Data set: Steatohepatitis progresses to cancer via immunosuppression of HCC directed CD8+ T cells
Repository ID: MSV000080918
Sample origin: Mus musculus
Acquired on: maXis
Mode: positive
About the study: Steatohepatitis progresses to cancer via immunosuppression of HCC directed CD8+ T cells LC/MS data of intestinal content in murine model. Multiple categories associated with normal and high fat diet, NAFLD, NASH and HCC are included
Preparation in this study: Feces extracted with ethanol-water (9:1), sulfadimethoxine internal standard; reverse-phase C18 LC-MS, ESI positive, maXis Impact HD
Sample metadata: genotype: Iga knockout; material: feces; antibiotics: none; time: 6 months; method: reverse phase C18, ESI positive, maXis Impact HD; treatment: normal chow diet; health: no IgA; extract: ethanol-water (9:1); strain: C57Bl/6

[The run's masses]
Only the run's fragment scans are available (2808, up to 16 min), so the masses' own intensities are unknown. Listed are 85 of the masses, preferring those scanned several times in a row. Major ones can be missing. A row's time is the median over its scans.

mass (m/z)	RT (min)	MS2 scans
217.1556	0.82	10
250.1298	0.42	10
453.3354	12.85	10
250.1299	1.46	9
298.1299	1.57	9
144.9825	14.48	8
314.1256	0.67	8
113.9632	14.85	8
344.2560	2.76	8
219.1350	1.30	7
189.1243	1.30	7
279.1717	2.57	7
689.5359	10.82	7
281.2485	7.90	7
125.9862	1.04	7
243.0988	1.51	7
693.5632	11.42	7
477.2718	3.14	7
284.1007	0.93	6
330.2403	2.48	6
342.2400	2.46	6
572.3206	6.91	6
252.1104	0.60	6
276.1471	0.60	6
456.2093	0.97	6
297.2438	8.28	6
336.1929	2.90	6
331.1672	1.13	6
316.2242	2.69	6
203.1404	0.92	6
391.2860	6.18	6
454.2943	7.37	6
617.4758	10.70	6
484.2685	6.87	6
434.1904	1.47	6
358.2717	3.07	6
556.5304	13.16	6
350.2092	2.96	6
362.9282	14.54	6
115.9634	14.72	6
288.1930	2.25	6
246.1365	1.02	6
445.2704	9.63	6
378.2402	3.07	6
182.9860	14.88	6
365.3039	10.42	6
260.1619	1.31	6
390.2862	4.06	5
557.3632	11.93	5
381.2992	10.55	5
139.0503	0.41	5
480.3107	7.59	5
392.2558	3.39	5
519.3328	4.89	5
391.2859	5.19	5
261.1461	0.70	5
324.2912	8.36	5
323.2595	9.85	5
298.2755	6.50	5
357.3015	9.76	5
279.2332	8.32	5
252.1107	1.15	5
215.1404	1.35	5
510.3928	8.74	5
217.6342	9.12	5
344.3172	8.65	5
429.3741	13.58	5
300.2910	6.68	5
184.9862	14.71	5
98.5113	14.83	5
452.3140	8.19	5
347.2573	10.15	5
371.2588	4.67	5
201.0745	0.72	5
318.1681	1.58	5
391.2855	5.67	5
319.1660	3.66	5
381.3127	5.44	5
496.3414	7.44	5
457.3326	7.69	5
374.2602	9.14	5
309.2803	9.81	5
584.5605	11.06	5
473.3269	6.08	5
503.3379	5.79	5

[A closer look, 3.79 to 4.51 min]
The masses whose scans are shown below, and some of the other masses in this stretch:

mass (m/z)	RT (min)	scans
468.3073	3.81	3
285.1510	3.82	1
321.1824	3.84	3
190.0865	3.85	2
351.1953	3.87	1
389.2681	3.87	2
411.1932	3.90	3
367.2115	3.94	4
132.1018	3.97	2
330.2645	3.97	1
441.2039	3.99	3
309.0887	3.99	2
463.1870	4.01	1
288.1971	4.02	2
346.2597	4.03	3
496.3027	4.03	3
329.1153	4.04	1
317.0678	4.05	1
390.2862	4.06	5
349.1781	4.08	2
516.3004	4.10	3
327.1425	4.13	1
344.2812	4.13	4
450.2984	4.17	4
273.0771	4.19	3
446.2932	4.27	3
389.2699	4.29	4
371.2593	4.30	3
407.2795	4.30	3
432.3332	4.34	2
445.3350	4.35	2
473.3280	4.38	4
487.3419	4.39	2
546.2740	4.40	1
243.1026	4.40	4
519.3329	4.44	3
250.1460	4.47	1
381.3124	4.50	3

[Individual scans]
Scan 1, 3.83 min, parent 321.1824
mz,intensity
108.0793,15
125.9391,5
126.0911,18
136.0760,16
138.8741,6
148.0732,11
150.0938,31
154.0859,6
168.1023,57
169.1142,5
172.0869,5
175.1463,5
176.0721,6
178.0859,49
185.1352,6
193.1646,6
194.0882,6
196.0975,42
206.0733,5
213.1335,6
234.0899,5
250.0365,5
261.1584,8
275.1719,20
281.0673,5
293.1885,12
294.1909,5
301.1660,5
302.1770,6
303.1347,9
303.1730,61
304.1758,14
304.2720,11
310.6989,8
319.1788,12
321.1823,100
Ion formula C17H25N2O4+; adduct and structure open. A better scan would help confirm this.

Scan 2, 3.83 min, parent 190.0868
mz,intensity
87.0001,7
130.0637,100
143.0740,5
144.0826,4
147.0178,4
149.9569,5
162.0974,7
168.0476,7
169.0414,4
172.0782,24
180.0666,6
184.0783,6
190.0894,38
Ion formula C11H12NO2+; adduct and structure open.

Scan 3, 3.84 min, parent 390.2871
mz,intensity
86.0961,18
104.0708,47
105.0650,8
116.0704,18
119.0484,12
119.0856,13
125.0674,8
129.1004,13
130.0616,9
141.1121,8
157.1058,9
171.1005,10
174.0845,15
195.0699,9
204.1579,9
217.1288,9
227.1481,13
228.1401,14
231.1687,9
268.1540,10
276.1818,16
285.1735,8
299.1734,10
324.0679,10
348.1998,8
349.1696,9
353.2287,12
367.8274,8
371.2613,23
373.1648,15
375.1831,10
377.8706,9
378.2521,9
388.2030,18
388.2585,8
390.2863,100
By mass alone: 119.0856 C9H11+, 116.0704 C5H10NO2+, 104.0708 C4H10NO2+, 86.0961 C5H12N+. Commonly read as 86.0961 (leucine or isoleucine immonium), though other structures fit. No formula scored well. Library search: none.

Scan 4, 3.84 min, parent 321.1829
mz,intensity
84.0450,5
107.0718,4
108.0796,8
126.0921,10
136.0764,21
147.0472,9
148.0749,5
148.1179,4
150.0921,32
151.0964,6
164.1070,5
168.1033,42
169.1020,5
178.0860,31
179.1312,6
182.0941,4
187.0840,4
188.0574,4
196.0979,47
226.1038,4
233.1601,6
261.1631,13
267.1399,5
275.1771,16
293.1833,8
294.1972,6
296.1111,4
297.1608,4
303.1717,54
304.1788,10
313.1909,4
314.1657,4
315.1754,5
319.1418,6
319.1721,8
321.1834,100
C17H25N2O4+; most likely C17H24N2O4 as [M+H]+. No structure assigned.
Peak formulas, by exact mass: 84.0450 C4H6NO+; 126.0921 C7H12NO+; 136.0764 C8H10NO+; 150.0921 C9H12NO+; 164.1070 C10H14NO+; 169.1020 C13H13+; 178.0860 C10H12NO2+; 179.1312 C11H17NO+•; 196.0979 C10H14NO3+; 275.1771 C16H23N2O2+ loss of CH2O2; 303.1717 C17H23N2O3+ loss of H2O; 304.1788 C17H24N2O3+•; 321.1834 C17H25N2O4+ (precursor)

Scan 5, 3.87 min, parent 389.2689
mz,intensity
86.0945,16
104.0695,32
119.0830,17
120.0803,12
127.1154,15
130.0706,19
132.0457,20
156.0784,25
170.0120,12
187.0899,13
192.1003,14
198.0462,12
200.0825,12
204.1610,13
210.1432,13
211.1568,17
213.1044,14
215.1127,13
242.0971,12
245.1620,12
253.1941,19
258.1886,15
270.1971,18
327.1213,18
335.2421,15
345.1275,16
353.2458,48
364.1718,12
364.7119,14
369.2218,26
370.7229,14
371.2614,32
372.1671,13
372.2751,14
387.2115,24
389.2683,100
Precursor loses 2 H2O to 353.2458. By mass alone: 120.0803 C8H10N+. Commonly read as 120.0803 (phenylalanine immonium), though other structures fit. No formula scored well. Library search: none.

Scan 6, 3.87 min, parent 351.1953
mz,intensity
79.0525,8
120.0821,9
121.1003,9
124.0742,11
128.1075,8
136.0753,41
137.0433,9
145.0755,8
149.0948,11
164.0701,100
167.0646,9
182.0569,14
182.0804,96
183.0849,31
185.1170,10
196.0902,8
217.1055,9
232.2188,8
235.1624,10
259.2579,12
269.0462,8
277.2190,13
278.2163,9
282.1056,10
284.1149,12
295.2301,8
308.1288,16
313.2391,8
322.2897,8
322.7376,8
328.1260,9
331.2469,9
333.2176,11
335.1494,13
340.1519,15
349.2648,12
By mass alone: 145.0755 C9H9N2+, 128.1075 C7H14NO+. No formula scored well. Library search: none.

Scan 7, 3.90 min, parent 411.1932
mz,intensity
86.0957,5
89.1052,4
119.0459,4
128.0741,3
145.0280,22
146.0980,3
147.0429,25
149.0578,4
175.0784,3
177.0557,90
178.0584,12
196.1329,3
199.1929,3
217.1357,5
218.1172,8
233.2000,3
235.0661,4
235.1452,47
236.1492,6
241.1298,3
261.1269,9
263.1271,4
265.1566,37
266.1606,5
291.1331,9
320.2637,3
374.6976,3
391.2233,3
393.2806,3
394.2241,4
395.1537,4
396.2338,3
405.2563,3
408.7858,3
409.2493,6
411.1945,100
Tentatively COc1cc(C=CC(=O)NCCCCNC(=O)C=Cc2ccc(O)cc2)ccc1O (C23H26N2O5, [M+H]+). Class: Cinnamic acids and derivatives.
Chance of each structure for C23H26N2O5 [M+H]+: COc1cc(C=CC(=O)NCCCCNC(=O)C=Cc2ccc(O)cc2)ccc1O (68%); Coumaroyl feruloylputrescine, COc1cc(C=CC(=O)N(CCCCN)C(=O)C=Cc2ccc(O)cc2)ccc1O (4%); other (28%)
Peak formulas, by exact mass: 86.0957 C5H12N+; 119.0459 C3H7N2O3+; 145.0280 C9H5O2+; 177.0557 C10H9O3+; 218.1172 C13H16NO2+; 235.1452 C13H19N2O2+; 261.1269 C19H17O+; 263.1271 C15H19O4+; 291.1331 C15H19N2O4+; 411.1945 C23H27N2O5+ (precursor)

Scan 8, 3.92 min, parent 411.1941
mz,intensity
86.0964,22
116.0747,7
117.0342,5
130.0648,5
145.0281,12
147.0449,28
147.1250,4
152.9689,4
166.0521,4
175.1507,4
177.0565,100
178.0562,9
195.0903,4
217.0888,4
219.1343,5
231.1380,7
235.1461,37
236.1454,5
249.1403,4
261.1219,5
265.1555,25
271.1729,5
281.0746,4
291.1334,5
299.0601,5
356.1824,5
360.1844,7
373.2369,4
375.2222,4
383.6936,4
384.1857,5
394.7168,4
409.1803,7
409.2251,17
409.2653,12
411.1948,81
Ion formula probably C23H27N2O5+.

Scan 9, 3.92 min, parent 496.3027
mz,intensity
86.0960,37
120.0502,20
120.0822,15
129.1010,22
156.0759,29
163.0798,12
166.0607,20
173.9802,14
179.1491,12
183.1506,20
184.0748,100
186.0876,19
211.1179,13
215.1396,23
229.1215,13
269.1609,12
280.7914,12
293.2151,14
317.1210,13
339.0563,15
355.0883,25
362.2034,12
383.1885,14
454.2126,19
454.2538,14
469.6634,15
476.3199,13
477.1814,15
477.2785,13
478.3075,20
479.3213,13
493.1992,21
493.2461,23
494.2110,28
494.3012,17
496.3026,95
Ion formula probably C23H47NO8P+. A better scan would help confirm this.

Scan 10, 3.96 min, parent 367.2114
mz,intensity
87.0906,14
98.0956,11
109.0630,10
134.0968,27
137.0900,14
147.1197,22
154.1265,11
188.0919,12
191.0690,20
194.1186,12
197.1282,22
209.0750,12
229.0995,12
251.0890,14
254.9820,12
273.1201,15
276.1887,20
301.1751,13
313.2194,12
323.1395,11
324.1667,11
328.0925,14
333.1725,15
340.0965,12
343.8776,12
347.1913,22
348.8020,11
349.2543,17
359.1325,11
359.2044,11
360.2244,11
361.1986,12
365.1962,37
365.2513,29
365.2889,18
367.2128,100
Ion formula probably C20H31O6+. A better scan would help confirm this. Much of the strong signal is not assigned to this ion.

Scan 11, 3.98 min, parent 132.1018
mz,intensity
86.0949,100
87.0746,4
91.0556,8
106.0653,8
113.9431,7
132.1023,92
Ion formula probably C6H14NO2+.

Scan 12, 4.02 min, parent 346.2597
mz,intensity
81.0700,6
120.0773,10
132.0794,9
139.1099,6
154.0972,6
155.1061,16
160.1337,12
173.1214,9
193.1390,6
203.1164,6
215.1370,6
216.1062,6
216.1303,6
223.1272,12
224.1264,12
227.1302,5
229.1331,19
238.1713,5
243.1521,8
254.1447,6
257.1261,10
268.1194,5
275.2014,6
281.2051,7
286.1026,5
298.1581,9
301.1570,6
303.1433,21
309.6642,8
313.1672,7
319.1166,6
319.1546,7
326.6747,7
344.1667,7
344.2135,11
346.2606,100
Ion formula probably C18H36NO5+. A better scan would help confirm this.

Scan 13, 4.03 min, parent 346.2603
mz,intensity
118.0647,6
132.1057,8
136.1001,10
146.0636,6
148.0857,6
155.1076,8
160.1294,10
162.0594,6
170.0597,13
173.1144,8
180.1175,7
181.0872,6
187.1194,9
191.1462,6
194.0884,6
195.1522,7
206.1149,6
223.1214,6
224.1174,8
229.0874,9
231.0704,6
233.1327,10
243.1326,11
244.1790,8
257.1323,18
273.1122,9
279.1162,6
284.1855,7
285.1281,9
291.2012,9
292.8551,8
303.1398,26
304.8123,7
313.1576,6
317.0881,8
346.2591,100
Ion formula probably C18H36NO5+. A better scan would help confirm this.

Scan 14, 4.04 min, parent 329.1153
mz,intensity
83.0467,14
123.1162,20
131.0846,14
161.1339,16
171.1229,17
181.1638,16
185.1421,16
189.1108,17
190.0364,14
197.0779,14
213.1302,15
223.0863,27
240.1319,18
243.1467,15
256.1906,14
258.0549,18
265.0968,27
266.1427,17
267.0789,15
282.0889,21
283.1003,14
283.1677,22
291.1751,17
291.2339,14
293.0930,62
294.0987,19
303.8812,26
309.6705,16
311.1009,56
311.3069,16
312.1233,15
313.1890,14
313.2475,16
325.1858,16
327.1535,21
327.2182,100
Precursor loses 2 H2O to 293.0930. By mass alone: 123.1162 C9H15+. No formula scored well. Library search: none.

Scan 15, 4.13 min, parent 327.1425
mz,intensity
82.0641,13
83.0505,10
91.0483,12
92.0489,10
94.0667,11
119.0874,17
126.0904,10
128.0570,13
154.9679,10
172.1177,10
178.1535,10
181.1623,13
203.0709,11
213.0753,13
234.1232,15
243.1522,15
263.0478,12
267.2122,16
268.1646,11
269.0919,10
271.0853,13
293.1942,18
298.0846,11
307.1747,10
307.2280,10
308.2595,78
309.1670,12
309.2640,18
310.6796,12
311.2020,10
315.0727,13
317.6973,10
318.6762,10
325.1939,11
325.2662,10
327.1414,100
By mass alone: 92.0489 C6H6N+. No formula scored well. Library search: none.

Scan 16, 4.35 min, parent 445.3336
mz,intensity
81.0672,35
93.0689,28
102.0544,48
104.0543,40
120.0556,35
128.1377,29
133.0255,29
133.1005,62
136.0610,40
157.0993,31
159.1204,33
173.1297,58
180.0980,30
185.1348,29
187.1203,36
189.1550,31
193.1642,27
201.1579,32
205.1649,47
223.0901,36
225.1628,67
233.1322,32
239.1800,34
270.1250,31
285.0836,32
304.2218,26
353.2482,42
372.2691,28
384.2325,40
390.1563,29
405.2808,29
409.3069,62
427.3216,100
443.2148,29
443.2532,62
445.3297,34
Ion formula probably C28H45O4+. Much of the strong signal is not assigned to this ion.

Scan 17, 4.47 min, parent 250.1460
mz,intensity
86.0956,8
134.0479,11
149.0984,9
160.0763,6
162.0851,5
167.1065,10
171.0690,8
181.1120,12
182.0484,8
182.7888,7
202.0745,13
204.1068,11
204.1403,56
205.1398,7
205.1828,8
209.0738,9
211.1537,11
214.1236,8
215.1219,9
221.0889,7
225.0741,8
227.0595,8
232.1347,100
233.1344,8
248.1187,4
Precursor loses H2O to 232.1347, CH2O2 to 204.1403. No formula scored well. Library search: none.

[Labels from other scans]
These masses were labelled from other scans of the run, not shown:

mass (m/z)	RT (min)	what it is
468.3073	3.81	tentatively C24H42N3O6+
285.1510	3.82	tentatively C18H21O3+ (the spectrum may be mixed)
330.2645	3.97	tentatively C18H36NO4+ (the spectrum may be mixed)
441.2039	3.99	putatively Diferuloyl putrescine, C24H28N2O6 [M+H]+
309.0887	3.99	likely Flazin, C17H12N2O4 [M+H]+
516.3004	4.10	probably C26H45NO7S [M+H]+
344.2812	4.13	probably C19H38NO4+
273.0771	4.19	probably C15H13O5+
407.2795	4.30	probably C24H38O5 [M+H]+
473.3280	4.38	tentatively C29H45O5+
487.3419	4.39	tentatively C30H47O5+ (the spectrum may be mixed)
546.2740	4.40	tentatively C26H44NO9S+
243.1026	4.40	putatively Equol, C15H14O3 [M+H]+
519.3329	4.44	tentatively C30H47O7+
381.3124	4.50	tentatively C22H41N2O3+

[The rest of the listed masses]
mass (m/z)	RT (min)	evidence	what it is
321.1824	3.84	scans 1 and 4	probably C17H24N2O4 [M+H]+
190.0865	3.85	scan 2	probably C11H12NO2+
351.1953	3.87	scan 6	unlabelled
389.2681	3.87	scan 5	unlabelled
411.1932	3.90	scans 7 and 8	tentatively COc1cc(C=CC(=O)NCCCCNC(=O)C=Cc2ccc(O)cc2)ccc1O, C23H26N2O5 [M+H]+
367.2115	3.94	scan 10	tentatively C20H31O6+ (the spectrum may be mixed)
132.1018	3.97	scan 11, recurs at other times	tentatively C6H14NO2+ (perhaps background, or a peak's tail)
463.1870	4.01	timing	probably [M+Na]+ of the molecule that gives 441.2039 (putatively Diferuloyl putrescine)
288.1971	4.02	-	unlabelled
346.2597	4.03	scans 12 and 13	tentatively C18H36NO5+
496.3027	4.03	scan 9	tentatively C23H47NO8P+
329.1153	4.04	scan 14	unlabelled
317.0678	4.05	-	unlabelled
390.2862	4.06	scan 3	unlabelled
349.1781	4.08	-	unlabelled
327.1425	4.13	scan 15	unlabelled
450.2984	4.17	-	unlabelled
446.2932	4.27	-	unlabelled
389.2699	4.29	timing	probably [M+H-H2O]+ of the molecule that gives 407.2795 (C24H38O5)
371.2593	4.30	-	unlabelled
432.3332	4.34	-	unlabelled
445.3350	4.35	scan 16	tentatively C28H45O4+ (the spectrum may be mixed)
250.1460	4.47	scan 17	unlabelled

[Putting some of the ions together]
- At 3.99 min, 2 masses probably come from one molecule, putatively Diferuloyl putrescine (C24H28N2O6): 441.2039 [M+H]+ and 463.1870 [M+Na]+.
- At 4.30 min, 2 masses probably come from one molecule, C24H38O5: 407.2795 [M+H]+ and 389.2699 [M+H-H2O]+.